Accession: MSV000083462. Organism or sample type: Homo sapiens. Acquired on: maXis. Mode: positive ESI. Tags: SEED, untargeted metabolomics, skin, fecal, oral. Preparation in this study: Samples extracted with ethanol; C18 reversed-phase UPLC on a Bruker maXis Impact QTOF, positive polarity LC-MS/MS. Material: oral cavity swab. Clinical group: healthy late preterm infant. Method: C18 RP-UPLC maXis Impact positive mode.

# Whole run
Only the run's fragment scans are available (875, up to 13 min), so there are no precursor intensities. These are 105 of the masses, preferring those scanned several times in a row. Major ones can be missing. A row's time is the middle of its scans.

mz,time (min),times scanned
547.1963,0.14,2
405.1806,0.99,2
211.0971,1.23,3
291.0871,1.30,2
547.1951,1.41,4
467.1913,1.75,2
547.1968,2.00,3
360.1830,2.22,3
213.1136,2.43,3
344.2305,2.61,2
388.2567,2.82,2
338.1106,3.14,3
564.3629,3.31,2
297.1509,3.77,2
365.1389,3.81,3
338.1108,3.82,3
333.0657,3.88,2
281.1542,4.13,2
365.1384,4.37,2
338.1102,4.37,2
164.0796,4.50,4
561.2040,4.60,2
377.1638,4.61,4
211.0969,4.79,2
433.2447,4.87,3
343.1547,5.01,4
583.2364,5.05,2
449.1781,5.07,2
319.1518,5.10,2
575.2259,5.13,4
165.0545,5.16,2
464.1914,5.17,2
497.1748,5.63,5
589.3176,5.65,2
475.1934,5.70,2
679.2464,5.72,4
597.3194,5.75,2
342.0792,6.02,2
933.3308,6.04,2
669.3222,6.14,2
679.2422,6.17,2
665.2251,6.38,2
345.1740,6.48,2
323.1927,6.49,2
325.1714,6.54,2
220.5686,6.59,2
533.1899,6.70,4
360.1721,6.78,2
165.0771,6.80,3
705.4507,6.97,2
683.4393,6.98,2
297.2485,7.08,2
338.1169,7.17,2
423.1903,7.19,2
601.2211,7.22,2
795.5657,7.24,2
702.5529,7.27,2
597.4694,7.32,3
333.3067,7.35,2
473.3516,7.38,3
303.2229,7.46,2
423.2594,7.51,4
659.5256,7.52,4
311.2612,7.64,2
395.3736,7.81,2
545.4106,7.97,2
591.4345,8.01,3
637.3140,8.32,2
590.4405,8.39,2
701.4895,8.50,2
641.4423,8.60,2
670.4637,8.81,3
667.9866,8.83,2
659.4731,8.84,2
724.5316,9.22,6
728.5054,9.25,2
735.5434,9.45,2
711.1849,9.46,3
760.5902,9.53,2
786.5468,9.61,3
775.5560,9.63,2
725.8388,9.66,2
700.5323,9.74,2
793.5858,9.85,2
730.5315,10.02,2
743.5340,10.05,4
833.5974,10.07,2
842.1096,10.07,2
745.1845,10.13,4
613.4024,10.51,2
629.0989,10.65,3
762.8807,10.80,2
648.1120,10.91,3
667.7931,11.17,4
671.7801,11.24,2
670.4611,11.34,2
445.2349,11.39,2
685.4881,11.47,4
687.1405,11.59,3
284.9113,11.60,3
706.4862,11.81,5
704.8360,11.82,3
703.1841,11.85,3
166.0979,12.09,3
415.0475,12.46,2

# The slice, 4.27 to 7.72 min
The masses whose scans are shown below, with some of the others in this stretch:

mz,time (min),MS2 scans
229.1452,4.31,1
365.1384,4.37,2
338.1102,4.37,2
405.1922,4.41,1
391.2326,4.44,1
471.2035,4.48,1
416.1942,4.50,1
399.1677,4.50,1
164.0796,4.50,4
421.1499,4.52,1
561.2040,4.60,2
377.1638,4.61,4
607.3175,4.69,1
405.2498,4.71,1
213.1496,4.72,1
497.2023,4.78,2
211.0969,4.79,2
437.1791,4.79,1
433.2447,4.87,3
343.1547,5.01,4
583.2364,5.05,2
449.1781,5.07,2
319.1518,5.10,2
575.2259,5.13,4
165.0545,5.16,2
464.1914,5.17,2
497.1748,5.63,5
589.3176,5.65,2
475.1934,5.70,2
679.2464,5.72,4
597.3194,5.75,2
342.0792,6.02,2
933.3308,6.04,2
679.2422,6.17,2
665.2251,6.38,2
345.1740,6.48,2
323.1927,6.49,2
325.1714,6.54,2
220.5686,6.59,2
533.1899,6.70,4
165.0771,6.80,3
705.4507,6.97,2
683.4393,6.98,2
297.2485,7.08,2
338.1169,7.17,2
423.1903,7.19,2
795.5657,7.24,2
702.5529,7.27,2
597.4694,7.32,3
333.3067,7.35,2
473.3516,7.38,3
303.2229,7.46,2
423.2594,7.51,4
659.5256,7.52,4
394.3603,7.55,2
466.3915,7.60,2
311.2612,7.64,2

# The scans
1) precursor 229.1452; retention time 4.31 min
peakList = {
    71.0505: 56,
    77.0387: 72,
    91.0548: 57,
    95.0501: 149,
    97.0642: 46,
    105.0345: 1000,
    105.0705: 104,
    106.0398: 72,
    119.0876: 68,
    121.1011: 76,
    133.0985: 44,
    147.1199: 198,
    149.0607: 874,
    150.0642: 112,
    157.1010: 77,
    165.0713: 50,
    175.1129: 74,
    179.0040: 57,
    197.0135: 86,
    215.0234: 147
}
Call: Likely formula C12H20O4 ([M+H]+, ion C12H21O4+).
Peak assignments:
- 175.1129 C12H15O+ (3 H2O lost)
- 157.1010 C12H13+
- 149.0607 C9H9O2+
- 121.1011 C9H13+
- 119.0876 C9H11+
- 105.0705 C8H9+
- 105.0345 C7H5O+
- 97.0642 C6H9O+
- 95.0501 C6H7O+
- 91.0548 C7H7+
- 77.0387 C6H5+
- 71.0505 C4H7O+

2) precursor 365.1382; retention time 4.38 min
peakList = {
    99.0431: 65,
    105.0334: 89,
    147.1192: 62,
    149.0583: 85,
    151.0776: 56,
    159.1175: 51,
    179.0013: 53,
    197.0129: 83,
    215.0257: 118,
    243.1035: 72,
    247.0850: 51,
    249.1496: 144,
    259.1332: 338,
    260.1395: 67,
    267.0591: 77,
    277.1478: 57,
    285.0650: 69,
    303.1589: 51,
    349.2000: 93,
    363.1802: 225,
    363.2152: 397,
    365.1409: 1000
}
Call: Tentative composition C20H22NaO5+. A better scan would help confirm this.

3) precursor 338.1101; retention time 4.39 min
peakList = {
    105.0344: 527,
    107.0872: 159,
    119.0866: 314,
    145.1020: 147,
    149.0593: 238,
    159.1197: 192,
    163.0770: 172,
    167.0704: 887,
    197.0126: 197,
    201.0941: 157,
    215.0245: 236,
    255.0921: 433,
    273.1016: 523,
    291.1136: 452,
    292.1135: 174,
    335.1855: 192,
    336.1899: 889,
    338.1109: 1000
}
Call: Tentative composition C18H18NaO5+. What was isolated is the M+1 isotope of that ion.

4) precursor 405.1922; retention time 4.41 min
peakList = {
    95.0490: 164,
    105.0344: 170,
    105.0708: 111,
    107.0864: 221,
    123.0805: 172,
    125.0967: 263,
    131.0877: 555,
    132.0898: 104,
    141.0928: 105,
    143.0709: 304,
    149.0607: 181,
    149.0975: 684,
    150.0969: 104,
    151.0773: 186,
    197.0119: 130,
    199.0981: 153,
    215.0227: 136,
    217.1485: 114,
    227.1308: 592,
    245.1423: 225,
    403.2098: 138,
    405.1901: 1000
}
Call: Candidate ion formulas, none certain: C23H25N4O3+, score 0.16. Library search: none.

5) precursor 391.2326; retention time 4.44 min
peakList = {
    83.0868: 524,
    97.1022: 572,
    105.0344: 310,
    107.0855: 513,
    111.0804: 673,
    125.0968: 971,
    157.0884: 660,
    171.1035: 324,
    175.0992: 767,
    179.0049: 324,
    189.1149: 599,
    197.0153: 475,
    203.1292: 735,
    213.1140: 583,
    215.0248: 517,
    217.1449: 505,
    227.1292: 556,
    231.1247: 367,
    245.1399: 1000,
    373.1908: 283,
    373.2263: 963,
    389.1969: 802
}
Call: Tentative composition C19H35O8+.
Peak assignments:
- 373.2263 C19H33O7+ (H2O lost)
- 245.1399 C12H21O5+
- 231.1247 C11H19O5+
- 227.1292 C12H19O4+
- 217.1449 C11H21O4+
- 213.1140 C11H17O4+
- 203.1292 C10H19O4+
- 189.1149 C9H17O4+
- 175.0992 C8H15O4+
- 171.1035 C9H15O3+
- 157.0884 C8H13O3+
- 125.0968 C8H13O+
- 111.0804 C7H11O+
- 107.0855 C8H11+
- 105.0344 C7H5O+
- 97.1022 C7H13+
- 83.0868 C6H11+

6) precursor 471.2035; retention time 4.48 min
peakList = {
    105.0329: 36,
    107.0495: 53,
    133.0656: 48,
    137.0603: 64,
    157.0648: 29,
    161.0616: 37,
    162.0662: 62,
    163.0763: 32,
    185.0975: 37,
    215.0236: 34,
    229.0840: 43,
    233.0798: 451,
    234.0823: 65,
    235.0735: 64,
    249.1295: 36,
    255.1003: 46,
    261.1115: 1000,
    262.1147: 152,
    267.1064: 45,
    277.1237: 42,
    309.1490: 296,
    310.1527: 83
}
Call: Likely formula C24H32O8 ([M+Na]+, ion C24H32NaO8+). A better scan would help confirm this.
Peak assignments:
- 277.1237 C17H18NaO2+
- 267.1064 C10H19O8+
- 235.0735 C14H12NaO2+
- 229.0840 C12H14NaO3+
- 137.0603 C8H9O2+
- 133.0656 C9H9O+
- 107.0495 C7H7O+

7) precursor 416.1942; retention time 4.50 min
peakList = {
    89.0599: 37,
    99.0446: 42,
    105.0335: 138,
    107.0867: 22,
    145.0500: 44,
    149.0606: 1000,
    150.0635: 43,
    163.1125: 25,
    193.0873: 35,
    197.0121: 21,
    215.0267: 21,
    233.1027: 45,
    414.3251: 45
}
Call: Tentative composition C19H30NO9+.
Peak assignments:
- 233.1027 C10H17O6+
- 149.0606 C9H9O2+
- 145.0500 C6H9O4+
- 105.0335 C7H5O+
- 99.0446 C5H7O2+
Ranked candidates for C19H26O9 [M+NH4]+:
- O=C(O)CCC(=O)OCCOCCOCCOCCOC(=O)c1ccccc1 (in silico) (17%)
- none of these (83%)

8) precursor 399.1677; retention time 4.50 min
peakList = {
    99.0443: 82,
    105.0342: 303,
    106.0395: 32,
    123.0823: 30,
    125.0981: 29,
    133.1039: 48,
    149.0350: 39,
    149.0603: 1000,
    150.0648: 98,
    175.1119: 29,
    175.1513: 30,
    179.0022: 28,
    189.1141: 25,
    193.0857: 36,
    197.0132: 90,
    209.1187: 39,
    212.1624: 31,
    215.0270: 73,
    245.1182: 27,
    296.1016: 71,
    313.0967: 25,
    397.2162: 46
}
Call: Likely formula C19H26O9 ([M+H]+, ion C19H27O9+). Likely class: Benzene and substituted derivatives.
Peak assignments:
- 149.0603 C9H9O2+
- 105.0342 C7H5O+
- 99.0443 C5H7O2+
Ranked candidates for C19H26O9 [M+H]+:
- O=C(O)CCC(=O)OCCOCCOCCOCCOC(=O)c1ccccc1 (in silico) (20%)
- none of these (80%)

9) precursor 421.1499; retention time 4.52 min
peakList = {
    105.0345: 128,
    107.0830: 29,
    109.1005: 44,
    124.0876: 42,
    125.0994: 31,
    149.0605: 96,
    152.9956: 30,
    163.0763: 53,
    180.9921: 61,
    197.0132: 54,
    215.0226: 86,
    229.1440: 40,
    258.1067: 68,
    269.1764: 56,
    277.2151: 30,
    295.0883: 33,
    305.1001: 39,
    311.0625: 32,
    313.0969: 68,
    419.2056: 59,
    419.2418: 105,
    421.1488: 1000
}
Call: Appears at about the same time as scan 8, and the two masses fit one molecule, C19H26O9, as [M+H]+ there and [M+Na]+ here. That would make the ion C19H26NaO9+.
Peak assignments:
- 421.1488 C19H26NaO9+ (precursor)
- 313.0969 C14H17O8+
- 163.0763 C10H11O2+
- 149.0605 C9H9O2+
- 105.0345 C7H5O+

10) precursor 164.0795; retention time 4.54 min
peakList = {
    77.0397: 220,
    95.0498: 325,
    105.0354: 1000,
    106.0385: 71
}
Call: Composition C10H11O2+; not identified further. What was isolated is the M+1 isotope of that ion.

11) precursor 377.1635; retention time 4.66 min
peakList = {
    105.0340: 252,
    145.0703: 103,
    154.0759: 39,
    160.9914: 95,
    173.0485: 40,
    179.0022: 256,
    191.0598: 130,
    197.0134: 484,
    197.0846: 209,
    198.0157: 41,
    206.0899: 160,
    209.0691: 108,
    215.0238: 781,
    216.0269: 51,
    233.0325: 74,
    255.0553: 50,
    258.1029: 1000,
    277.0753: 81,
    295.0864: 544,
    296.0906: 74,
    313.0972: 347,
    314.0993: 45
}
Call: Candidate ion formulas, none certain: C18H25N4O3S+, score 0.09. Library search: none.

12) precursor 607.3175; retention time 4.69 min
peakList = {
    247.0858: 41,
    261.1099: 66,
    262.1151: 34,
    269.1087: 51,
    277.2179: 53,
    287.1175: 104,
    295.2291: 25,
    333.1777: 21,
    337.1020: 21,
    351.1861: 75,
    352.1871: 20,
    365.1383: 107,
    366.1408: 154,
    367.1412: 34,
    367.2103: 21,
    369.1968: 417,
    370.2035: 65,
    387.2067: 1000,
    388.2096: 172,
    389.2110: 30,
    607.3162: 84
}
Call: Tentative composition C33H43N4O7+. A better scan would help confirm this.
Peak assignments:
- 607.3162 C33H43N4O7+ (precursor)
- 277.2179 C18H29O2+
- 261.1099 C10H17N2O6+

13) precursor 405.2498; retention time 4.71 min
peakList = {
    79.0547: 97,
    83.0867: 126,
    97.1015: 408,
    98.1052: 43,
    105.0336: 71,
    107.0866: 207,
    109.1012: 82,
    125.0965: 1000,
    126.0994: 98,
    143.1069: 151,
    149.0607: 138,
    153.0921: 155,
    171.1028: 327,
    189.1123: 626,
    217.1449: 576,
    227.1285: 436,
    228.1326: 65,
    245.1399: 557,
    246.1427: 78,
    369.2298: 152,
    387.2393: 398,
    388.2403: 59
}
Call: Tentative composition C20H37O8+.
Peak assignments:
- 387.2393 C20H35O7+ (H2O lost)
- 369.2298 C20H33O6+ (2 H2O lost)
- 245.1399 C12H21O5+
- 227.1285 C12H19O4+
- 217.1449 C11H21O4+
- 189.1123 C9H17O4+
- 171.1028 C9H15O3+
- 153.0921 C9H13O2+
- 149.0607 C9H9O2+
- 143.1069 C8H15O2+
- 125.0965 C8H13O+
- 109.1012 C8H13+
- 107.0866 C8H11+
- 105.0336 C7H5O+
- 97.1015 C7H13+
- 83.0867 C6H11+
- 79.0547 C6H7+

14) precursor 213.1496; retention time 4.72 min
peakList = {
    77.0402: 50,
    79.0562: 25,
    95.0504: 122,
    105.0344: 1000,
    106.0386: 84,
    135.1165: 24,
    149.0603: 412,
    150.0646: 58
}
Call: Composition C12H21O3+; not identified further. A better scan would help confirm this.
Peak assignments:
- 105.0344 C7H5O+
- 95.0504 C6H7O+
- 77.0402 C6H5+

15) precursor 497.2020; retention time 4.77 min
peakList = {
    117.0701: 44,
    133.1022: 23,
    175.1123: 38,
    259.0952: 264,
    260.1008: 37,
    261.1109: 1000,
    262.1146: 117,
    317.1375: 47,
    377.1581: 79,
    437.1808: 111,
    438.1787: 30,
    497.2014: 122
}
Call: Likely formula C22H34O11 ([M+Na]+, ion C22H34NaO11+). A better scan would help confirm this.
Peak assignments:
- 497.2014 C22H34NaO11+ (precursor)
- 437.1808 C20H30NaO9+ (C2H4O2 lost)
- 317.1375 C16H22NaO5+
- 117.0701 C9H9+

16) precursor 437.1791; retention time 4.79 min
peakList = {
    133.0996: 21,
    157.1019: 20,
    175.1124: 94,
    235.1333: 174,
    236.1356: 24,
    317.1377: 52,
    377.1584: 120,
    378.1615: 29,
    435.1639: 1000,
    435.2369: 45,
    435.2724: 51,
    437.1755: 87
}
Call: Likely formula C20H30O9 ([M+Na]+, ion C20H30NaO9+).

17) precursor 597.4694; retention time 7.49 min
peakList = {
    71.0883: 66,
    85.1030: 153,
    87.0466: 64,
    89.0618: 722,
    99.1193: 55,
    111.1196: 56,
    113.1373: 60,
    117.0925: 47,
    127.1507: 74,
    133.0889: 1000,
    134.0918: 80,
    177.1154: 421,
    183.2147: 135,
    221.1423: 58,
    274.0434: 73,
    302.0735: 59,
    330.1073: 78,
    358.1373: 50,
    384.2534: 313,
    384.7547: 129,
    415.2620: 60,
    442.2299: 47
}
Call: By mass alone: 127.1507 C9H19+, 89.0618 C4H9O2+, 85.1030 C6H13+. Possible markers: 89.0618 (polyethylene glycol unit). No confident formula. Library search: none.

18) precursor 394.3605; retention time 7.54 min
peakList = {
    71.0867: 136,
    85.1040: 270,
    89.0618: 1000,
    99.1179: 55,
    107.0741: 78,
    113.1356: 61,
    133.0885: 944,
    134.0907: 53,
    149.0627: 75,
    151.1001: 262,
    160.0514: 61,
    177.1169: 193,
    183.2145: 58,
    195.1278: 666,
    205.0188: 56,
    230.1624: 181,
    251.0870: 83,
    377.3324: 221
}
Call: Neutral losses: NH3 to 377.3324. By mass alone: 99.1179 C7H15+, 89.0618 C4H9O2+, 71.0867 C5H11+. Possible markers: 89.0618 (polyethylene glycol unit). No confident formula. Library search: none.

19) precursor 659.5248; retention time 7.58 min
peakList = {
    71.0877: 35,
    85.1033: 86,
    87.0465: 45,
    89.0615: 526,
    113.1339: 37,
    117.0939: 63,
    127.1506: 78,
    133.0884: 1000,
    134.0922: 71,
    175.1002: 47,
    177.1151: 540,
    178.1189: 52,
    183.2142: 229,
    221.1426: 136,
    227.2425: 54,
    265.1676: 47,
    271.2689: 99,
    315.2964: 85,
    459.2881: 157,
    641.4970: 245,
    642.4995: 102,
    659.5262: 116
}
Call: By mass alone: 127.1506 C9H19+, 89.0615 C4H9O2+, 85.1033 C6H13+. Possible markers: 89.0615 (polyethylene glycol unit). No confident formula. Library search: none.

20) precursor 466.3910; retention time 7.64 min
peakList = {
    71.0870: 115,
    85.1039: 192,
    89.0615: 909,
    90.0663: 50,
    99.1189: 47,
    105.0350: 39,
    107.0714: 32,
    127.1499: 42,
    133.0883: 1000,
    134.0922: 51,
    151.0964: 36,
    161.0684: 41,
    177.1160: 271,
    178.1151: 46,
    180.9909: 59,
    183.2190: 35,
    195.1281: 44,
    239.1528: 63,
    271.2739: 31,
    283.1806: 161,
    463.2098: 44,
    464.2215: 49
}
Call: By mass alone: 89.0615 C4H9O2+, 71.0870 C5H11+. Possible markers: 89.0615 (polyethylene glycol unit). No confident formula. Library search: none.

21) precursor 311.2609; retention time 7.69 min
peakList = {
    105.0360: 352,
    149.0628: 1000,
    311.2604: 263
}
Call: Tentative composition C19H35O3+. Another ion of the same compound would help confirm this. Some main peaks are unassigned, so the spectrum may be mixed.

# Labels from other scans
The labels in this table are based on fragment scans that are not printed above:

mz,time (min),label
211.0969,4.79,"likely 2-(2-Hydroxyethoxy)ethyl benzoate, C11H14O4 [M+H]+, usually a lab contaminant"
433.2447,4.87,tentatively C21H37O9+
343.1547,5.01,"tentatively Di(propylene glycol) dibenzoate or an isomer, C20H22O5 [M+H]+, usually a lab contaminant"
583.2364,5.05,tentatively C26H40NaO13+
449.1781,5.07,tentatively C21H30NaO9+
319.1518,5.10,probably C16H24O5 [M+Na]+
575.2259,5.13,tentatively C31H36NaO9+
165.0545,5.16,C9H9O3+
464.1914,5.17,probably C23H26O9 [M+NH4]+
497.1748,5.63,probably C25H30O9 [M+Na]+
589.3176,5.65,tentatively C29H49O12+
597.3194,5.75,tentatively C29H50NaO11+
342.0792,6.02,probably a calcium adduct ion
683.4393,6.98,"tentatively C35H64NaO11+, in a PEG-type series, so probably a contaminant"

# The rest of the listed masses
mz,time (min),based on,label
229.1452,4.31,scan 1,probably C12H20O4 [M+H]+
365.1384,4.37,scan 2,tentatively C20H22NaO5+
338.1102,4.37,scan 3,perhaps an isotope peak of C18H18NaO5+
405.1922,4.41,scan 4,not assigned
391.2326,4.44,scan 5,tentatively C19H35O8+
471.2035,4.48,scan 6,probably C24H32O8 [M+Na]+
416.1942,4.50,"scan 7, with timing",probably [M+NH4]+ of the molecule that gives 399.1677 (C19H26O9)
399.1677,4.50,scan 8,probably C19H26O9 [M+H]+
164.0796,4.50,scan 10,perhaps an isotope peak of C10H11O2+
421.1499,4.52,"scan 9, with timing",probably [M+Na]+ of the molecule that gives 399.1677 (C19H26O9)
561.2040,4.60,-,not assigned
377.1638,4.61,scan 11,not assigned
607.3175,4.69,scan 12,tentatively C33H43N4O7+
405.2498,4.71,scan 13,tentatively C20H37O8+
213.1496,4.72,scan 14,probably C12H21O3+
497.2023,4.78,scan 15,probably C22H34O11 [M+Na]+
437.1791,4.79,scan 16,probably C20H30O9 [M+Na]+
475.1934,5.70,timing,probably [M+H]+ of the molecule that gives 497.1748 (C25H30O9)
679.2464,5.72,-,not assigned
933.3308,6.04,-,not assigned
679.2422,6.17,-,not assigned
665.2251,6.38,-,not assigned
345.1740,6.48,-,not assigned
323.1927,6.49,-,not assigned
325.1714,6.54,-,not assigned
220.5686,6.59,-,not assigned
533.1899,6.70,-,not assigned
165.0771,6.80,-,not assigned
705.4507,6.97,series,"probably an ethoxylated polymer, in a series 44.026 Da apart in neutral mass"
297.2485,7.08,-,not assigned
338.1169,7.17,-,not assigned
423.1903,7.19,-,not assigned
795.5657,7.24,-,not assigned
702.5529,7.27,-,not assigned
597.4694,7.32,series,"probably an ethoxylated polymer, in a series 44.026 Da apart in neutral mass"
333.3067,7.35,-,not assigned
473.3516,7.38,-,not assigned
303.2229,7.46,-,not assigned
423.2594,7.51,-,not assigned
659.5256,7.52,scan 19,not assigned
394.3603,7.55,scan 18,not assigned
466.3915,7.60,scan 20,not assigned
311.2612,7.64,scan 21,tentatively C19H35O3+ (the spectrum may be mixed)

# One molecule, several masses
- At 4.50 min, 3 masses probably come from one molecule, C19H26O9: 399.1677 [M+H]+, 421.1499 [M+Na]+ and 416.1942 [M+NH4]+.
- At 5.63 min, 2 masses probably come from one molecule, C25H30O9: 497.1748 [M+Na]+ and 475.1934 [M+H]+.